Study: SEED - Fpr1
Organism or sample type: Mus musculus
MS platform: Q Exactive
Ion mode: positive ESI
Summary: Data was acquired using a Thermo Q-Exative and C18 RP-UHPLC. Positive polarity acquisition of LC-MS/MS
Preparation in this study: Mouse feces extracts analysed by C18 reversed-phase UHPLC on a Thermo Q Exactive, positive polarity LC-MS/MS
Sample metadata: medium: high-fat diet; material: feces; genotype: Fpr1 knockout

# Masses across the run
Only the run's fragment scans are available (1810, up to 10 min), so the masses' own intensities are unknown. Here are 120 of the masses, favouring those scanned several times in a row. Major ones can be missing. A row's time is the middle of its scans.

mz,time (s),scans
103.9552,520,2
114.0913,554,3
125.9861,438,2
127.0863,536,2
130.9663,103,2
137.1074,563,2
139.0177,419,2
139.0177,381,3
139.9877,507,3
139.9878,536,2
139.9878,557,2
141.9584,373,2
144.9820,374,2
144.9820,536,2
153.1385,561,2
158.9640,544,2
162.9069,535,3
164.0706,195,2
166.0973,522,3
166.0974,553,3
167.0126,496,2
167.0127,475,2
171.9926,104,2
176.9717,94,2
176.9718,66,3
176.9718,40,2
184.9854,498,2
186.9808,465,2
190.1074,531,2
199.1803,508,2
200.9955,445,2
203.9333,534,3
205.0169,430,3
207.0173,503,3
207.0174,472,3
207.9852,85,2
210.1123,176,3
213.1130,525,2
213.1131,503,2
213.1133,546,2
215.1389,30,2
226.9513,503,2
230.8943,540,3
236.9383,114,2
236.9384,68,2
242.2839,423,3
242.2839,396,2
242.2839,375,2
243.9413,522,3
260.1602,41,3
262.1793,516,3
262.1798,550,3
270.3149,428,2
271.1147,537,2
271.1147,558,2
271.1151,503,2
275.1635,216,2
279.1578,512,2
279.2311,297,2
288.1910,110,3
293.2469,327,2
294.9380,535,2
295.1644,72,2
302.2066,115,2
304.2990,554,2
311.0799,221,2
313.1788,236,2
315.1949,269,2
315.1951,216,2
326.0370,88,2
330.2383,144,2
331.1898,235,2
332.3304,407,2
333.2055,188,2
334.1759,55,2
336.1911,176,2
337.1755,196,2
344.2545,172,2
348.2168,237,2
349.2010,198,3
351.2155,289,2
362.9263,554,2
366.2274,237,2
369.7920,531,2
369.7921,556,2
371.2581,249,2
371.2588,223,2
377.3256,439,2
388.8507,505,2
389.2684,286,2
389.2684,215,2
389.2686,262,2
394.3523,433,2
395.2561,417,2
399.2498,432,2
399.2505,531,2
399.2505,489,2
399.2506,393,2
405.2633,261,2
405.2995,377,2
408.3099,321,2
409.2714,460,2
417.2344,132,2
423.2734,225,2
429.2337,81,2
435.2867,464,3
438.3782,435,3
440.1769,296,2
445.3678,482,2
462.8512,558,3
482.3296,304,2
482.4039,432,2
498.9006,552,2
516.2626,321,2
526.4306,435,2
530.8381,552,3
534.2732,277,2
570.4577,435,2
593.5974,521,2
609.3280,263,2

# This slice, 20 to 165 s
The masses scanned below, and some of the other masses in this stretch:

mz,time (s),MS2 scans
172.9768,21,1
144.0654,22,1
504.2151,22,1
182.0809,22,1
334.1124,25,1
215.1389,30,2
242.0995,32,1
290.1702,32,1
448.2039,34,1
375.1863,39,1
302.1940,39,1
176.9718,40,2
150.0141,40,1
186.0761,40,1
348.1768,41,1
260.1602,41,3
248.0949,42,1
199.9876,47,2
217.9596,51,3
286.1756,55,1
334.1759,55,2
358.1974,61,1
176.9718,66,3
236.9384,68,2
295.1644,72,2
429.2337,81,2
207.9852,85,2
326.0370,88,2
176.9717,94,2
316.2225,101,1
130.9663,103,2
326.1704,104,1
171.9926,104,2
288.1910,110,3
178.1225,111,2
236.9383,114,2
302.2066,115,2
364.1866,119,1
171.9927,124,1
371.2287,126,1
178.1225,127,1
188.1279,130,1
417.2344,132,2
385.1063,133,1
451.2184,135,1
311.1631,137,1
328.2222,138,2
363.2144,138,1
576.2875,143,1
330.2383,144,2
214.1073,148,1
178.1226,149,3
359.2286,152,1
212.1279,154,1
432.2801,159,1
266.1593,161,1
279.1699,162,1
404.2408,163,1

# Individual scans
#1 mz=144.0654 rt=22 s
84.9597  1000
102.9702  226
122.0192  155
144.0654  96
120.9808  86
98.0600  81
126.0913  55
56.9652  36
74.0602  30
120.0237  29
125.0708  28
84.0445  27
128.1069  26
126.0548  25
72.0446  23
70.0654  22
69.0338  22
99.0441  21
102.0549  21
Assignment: Ion formula C6H10NO3+; adduct and structure open. May be an in-source fragment. Some main peaks are unassigned, so the spectrum may be mixed.

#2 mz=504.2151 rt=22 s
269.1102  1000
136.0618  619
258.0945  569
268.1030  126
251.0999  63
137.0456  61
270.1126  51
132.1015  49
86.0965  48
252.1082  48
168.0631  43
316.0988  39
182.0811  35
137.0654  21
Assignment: Low-mass fragments fit 137.0456 C5H5N4O+, 136.0618 C5H6N5+. Often a marker: 136.0618 (protonated adenine); isomers are possible.

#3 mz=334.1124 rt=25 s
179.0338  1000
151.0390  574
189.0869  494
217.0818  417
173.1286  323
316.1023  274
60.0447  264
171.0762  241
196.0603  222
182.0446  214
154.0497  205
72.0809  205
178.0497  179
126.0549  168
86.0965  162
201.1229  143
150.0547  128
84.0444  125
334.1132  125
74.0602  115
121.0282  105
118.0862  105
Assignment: Likely formula C13H19NO9 ([M+H]+, ion C13H20NO9+). (p = 0.89).
Peak formulas, by exact mass:
334.1132 C13H20NO9+ precursor
316.1023 C13H18NO8+
196.0603 C9H10NO4+
182.0446 C8H8NO4+
179.0338 C9H7O4+
178.0497 C9H8NO3+
154.0497 C7H8NO3+
151.0390 C8H7O3+
150.0547 C8H8NO2+
126.0549 C6H8NO2+
121.0282 C7H5O2+
118.0862 C5H12NO2+
86.0965 C5H12N+
84.0444 C4H6NO+
74.0602 C3H8NO+
72.0809 C4H10N+
60.0447 C2H6NO+
Chance of each structure:
0.15 5-N-Acetyl-9-O-acetyl-2-deoxy-2,3-didehydro-neuraminic acid, CC(=O)NC1C(O)C=C(C(=O)O)OC1C(O)C(O)COC(C)=O as [M+H]+
0.09 N-Acetyl-9-O-acetylneuraminic acid, CC(=O)NC1C(O)CC(O)(C(=O)O)OC1C(O)C(O)COC(C)=O as [M+H-H2O]+
0.04 CC(=O)NC1C(O)CC2(OC(C)=O)OC1C(C(O)CO)OC2=O as [M+H]+
0.03 CC(=O)NC1C(O)CC2(O)OC1C(C(O)COC(C)=O)OC2=O as [M+H]+
0.69 other

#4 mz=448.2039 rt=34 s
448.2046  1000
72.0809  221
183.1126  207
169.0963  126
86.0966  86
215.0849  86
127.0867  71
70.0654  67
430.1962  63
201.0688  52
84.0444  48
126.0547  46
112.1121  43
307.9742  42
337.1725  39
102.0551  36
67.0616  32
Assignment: Ranked ion formulas (unconfirmed): C17H30N5O9+ 0.09. Low-mass fragments fit 127.0867 C6H11N2O+, 126.0547 C6H8NO2+, 112.1121 C7H14N+, 102.0551 C4H8NO2+, 86.0966 C5H12N+, 84.0444 C4H6NO+, 72.0809 C4H10N+, 70.0654 C4H8N+. Often a marker: 86.0966 (leucine or isoleucine immonium), 84.0444 (glutamate or glutamine fragment), 70.0654 (proline immonium); isomers are possible.

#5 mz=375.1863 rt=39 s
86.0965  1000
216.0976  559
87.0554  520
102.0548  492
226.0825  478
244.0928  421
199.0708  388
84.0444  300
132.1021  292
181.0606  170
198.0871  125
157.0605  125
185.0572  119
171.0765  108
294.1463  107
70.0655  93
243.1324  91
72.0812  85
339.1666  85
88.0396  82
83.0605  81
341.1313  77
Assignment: Tentatively Asn-Glu-Ile, CCC(C)C(NC(=O)C(CCC(=O)O)NC(=O)C(N)CC(N)=O)C(=O)O or a related isomer (C15H26N4O7, [M+H]+). (p = 0.52).
Peak formulas, by exact mass:
339.1666 C15H23N4O5+
244.0928 C9H14N3O5+
226.0825 C9H12N3O4+
216.0976 C8H14N3O4+
199.0708 C8H11N2O4+
198.0871 C8H12N3O3+
181.0606 C8H9N2O3+
171.0765 C7H11N2O3+
157.0605 C6H9N2O3+
132.1021 C6H14NO2+
102.0548 C4H8NO2+
88.0396 C3H6NO2+
87.0554 C3H7N2O+
86.0965 C5H12N+
84.0444 C4H6NO+
83.0605 C4H7N2+
72.0812 C4H10N+
70.0655 C4H8N+
Chance of each structure for C15H26N4O7 [M+H]+:
0.34 Asn-Glu-Ile, CCC(C)C(NC(=O)C(CCC(=O)O)NC(=O)C(N)CC(N)=O)C(=O)O
0.03 Asn-Glu-Leu, CC(C)CC(NC(=O)C(CCC(=O)O)NC(=O)C(N)CC(N)=O)C(=O)O
0.63 other

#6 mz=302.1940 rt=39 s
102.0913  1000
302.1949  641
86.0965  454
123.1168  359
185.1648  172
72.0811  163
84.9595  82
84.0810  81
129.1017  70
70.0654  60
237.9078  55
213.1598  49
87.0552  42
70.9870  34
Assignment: Low-mass fragments fit 123.1168 C9H15+, 102.0913 C5H12NO+, 86.0965 C5H12N+, 84.0810 C5H10N+, 72.0811 C4H10N+, 70.0654 C4H8N+. Often a marker: 86.0965 (leucine or isoleucine immonium); isomers are possible.

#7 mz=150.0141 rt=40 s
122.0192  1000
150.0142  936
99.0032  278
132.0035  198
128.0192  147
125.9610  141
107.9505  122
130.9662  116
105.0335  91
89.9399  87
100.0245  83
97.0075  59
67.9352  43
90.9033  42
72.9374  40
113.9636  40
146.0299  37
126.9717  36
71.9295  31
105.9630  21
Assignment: Mass differences fit H2O to 132.0035, CO to 122.0192.

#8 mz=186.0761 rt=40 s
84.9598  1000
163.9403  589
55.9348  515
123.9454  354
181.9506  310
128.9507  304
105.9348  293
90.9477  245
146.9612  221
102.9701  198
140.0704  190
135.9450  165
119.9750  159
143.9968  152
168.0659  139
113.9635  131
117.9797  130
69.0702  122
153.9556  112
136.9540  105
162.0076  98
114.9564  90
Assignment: Likely inorganic or metal-containing ion. This scan alone may not settle the call. (p = 0.78)

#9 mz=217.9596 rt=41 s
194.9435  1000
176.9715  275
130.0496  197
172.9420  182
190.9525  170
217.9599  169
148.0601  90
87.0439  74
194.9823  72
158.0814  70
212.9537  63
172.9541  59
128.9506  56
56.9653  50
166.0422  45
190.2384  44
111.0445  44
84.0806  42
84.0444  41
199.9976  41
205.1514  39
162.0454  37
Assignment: Likely inorganic or metal-containing ion. (p = 0.80)

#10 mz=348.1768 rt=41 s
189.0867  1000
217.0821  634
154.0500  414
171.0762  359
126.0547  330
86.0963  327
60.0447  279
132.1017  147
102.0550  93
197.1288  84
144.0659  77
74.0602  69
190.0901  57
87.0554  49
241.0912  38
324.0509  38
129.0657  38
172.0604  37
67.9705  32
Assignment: Likely formula C14H25N3O7 ([M+H]+, ion C14H26N3O7+). (p = 0.99). Likely class: Carboxylic acids and derivatives.
Peak formulas, by exact mass:
217.0821 C8H13N2O5+
197.1288 C10H17N2O2+
189.0867 C7H13N2O4+
171.0762 C7H11N2O3+
154.0500 C7H8NO3+
144.0659 C6H10NO3+
132.1017 C6H14NO2+
126.0547 C6H8NO2+
102.0550 C4H8NO2+
87.0554 C3H7N2O+
86.0963 C5H12N+
74.0602 C3H8NO+
60.0447 C2H6NO+
Chance of each structure for C14H25N3O7 [M+H]+:
0.24 Ser-Glu-Leu, CC(C)CC(NC(=O)C(CCC(=O)O)NC(=O)C(N)CO)C(=O)O
0.07 Ser-Glu-Ile, CCC(C)C(NC(=O)C(CCC(=O)O)NC(=O)C(N)CO)C(=O)O
0.69 other

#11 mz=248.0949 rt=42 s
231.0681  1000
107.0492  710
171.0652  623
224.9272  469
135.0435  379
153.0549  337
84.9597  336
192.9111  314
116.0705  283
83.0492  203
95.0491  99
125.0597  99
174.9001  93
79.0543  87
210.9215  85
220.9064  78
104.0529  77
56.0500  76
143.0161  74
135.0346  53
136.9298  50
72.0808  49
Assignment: Tentative composition C10H18NO4S+. (p = 0.80).
Peak formulas, by exact mass:
231.0681 C10H15O4S+
171.0652 C8H11O4+
153.0549 C8H9O3+
143.0161 C6H7O2S+
135.0435 C8H7O2+
125.0597 C7H9O2+
116.0705 C5H10NO2+
107.0492 C7H7O+
104.0529 C4H10NS+
95.0491 C6H7O+
83.0492 C5H7O+
79.0543 C6H7+
72.0808 C4H10N+
56.0500 C3H6N+

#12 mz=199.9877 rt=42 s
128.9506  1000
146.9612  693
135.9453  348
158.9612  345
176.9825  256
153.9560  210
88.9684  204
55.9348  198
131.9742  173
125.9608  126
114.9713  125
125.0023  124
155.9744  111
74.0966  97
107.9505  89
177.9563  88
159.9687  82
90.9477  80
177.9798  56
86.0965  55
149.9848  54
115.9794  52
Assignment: Likely inorganic or metal-containing ion. (p = 0.80)

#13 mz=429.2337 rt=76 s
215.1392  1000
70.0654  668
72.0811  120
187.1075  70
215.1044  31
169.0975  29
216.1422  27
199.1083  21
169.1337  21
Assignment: Likely formula C19H32N4O7 ([M+H]+, ion C19H33N4O7+). (p = 1.00). Likely class: Polypeptides.
Peak formulas, by exact mass:
215.1392 C10H19N2O3+
187.1075 C8H15N2O3+
72.0811 C4H10N+
70.0654 C4H8N+
Chance of each structure for C19H32N4O7 [M+H]+:
0.22 CC(C)C(N)C(=O)NC(CC(=O)O)C(=O)N1CCCC1C(=O)NC(C(=O)O)C(C)C (in silico)
0.78 other

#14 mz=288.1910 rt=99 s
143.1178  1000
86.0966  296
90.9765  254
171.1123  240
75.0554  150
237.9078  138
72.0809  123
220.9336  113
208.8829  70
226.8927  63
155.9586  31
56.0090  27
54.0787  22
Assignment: Likely formula C13H25N3O4 ([M+H]+, ion C13H26N3O4+). (p = 0.99).
Peak formulas, by exact mass:
171.1123 C8H15N2O2+
143.1178 C7H15N2O+
86.0966 C5H12N+
75.0554 C2H7N2O+
72.0809 C4H10N+
Chance of each structure for C13H25N3O4 [M+H]+:
0.21 Gly-Ile-Val, CCC(C)C(NC(=O)CN)C(=O)NC(C(=O)O)C(C)C
0.10 Gly-Leu-Val, CC(C)CC(NC(=O)CN)C(=O)NC(C(=O)O)C(C)C
0.69 other

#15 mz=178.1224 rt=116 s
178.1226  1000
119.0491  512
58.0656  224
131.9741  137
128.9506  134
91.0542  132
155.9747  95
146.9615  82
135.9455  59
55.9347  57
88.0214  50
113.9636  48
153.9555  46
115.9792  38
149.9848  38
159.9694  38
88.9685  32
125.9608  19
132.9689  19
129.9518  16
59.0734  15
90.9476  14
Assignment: Ion formula C11H16NO+; adduct and structure open. (p = 0.99).
Peak formulas, by exact mass:
178.1226 C11H16NO+ precursor
119.0491 C8H7O+
91.0542 C7H7+
58.0656 C3H8N+

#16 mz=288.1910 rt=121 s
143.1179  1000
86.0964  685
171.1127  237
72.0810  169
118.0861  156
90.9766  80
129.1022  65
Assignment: Likely formula C13H25N3O4 ([M+H]+, ion C13H26N3O4+). (p = 1.00).
Peak formulas, by exact mass:
171.1127 C8H15N2O2+
143.1179 C7H15N2O+
129.1022 C6H13N2O+
118.0861 C5H12NO2+
86.0964 C5H12N+
72.0810 C4H10N+
Chance of each structure for C13H25N3O4 [M+H]+:
0.23 Gly-Ile-Val, CCC(C)C(NC(=O)CN)C(=O)NC(C(=O)O)C(C)C
0.07 Gly-Leu-Val, CC(C)CC(NC(=O)CN)C(=O)NC(C(=O)O)C(C)C
0.70 other

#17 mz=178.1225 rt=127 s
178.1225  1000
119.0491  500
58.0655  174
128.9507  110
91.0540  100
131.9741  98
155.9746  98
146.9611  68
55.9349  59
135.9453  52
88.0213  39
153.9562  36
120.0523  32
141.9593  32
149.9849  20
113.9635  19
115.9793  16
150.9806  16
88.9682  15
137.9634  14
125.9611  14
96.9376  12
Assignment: Ion formula C11H16NO+; adduct and structure open. (p = 1.00).
Peak formulas, by exact mass:
178.1225 C11H16NO+ precursor
119.0491 C8H7O+
91.0540 C7H7+
58.0655 C3H8N+
Chance of each structure for C11H16NO [M]+:
0.28 (2-formylphenyl)methyl-trimethylazanium, C[N+](C)(C)Cc1ccccc1C=O
0.17 trimethyl(phenacyl)azanium, C[N+](C)(C)CC(=O)c1ccccc1
0.11 (3-formylphenyl)methyl-trimethylazanium, C[N+](C)(C)Cc1cccc(C=O)c1
0.07 (4-formylphenyl)methyl-trimethylazanium, C[N+](C)(C)Cc1ccc(C=O)cc1
0.37 other

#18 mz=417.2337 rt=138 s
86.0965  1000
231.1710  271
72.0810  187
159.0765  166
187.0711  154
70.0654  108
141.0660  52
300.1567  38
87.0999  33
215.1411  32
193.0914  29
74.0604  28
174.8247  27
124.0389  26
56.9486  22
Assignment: Likely formula C18H32N4O7 ([M+H]+, ion C18H33N4O7+). (p = 0.95).
Peak formulas, by exact mass:
231.1710 C11H23N2O3+
187.0711 C7H11N2O4+
159.0765 C6H11N2O3+
141.0660 C6H9N2O2+
86.0965 C5H12N+
72.0810 C4H10N+
70.0654 C4H8N+

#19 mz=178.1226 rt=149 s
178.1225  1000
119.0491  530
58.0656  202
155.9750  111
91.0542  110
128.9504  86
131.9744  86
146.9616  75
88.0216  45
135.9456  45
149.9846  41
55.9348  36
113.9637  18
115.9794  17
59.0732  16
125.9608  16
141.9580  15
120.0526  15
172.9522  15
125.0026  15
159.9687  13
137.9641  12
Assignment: Ion formula C11H16NO+; adduct and structure open. (p = 1.00).
Peak formulas, by exact mass:
178.1225 C11H16NO+ precursor
119.0491 C8H7O+
91.0542 C7H7+
58.0656 C3H8N+
Chance of each structure for C11H16NO [M]+:
0.28 (2-formylphenyl)methyl-trimethylazanium, C[N+](C)(C)Cc1ccccc1C=O
0.17 trimethyl(phenacyl)azanium, C[N+](C)(C)CC(=O)c1ccccc1
0.11 (3-formylphenyl)methyl-trimethylazanium, C[N+](C)(C)Cc1cccc(C=O)c1
0.07 (4-formylphenyl)methyl-trimethylazanium, C[N+](C)(C)Cc1ccc(C=O)cc1
0.37 other

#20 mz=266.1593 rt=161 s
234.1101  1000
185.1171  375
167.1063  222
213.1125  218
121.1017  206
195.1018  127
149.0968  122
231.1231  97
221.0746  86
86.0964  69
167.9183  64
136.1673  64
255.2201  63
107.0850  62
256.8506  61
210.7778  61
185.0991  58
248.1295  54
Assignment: Tentative composition C11H24NO6+. (p = 0.66).
Peak formulas, by exact mass:
231.1231 C11H19O5+
213.1125 C11H17O4+
195.1018 C11H15O3+
185.1171 C10H17O3+
167.1063 C10H15O2+
149.0968 C10H13O+
121.1017 C9H13+
107.0850 C8H11+
86.0964 C5H12N+

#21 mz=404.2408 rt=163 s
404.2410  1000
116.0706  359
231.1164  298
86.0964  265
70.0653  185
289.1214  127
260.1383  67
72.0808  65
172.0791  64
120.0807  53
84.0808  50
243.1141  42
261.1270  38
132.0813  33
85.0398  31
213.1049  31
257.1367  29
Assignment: Likely formula C21H35NO5 ([M+Na]+, ion C21H35NNaO5+). This ion alone may not settle the call. (p = 0.77).
Peak formulas, by exact mass:
404.2410 C21H35NNaO5+ precursor
260.1383 C14H21NaO3+•
257.1367 C11H22NaO5+
132.0813 C9H10N+
120.0807 C8H10N+
116.0706 C5H10NO2+
86.0964 C5H12N+
84.0808 C5H10N+
72.0808 C4H10N+
70.0653 C4H8N+

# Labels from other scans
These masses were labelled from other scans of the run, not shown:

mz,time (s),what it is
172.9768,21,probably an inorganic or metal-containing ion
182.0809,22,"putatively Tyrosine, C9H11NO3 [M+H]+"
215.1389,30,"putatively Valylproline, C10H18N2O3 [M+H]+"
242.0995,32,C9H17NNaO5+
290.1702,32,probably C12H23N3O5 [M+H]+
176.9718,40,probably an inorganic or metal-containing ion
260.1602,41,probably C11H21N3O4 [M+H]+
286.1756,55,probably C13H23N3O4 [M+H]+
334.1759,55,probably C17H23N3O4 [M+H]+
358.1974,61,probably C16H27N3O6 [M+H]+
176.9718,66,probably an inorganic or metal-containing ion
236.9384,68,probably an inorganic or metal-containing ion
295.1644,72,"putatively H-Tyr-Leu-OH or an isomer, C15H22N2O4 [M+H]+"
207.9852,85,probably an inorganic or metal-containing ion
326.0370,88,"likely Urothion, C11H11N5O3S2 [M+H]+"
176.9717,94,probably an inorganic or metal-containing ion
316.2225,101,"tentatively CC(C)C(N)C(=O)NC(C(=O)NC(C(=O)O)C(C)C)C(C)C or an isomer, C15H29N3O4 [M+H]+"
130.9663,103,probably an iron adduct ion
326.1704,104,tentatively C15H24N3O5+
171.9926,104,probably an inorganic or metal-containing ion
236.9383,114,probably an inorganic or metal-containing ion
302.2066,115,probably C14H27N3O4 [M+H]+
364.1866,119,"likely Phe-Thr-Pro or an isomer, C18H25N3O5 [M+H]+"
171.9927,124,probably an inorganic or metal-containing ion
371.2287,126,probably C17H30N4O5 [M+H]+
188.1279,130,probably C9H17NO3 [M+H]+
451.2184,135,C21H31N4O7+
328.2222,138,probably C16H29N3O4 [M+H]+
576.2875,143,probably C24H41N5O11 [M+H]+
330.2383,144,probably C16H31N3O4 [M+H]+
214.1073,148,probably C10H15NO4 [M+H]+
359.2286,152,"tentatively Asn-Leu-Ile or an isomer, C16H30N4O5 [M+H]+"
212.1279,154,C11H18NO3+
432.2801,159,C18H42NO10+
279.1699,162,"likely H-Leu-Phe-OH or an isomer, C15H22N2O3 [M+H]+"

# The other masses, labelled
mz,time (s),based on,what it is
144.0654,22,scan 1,probably C6H10NO3+ (the spectrum may be mixed)
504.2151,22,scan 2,unassigned
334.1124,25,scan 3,probably C13H19NO9 [M+H]+
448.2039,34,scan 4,unassigned
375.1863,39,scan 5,"tentatively Asn-Glu-Ile or an isomer, C15H26N4O7 [M+H]+"
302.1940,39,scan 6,unassigned
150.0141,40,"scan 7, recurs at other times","unassigned (perhaps background, or a peak's tail)"
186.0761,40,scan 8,probably an inorganic or metal-containing ion
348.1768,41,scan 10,probably C14H25N3O7 [M+H]+
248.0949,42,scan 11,tentatively C10H18NO4S+
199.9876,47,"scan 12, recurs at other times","probably an inorganic or metal-containing ion (perhaps background, or a peak's tail)"
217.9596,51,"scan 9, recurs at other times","probably an inorganic or metal-containing ion (perhaps background, or a peak's tail)"
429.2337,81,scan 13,probably C19H32N4O7 [M+H]+
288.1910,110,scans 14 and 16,probably C13H25N3O4 [M+H]+
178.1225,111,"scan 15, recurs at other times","C11H16NO+ (perhaps background, or a peak's tail)"
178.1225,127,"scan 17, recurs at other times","C11H16NO+ (perhaps background, or a peak's tail)"
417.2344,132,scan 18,probably C18H32N4O7 [M+H]+
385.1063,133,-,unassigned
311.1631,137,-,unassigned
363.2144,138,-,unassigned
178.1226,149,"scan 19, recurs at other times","C11H16NO+ (perhaps background, or a peak's tail)"
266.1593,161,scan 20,tentatively C11H24NO6+
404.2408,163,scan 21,probably C21H35NO5 [M+Na]+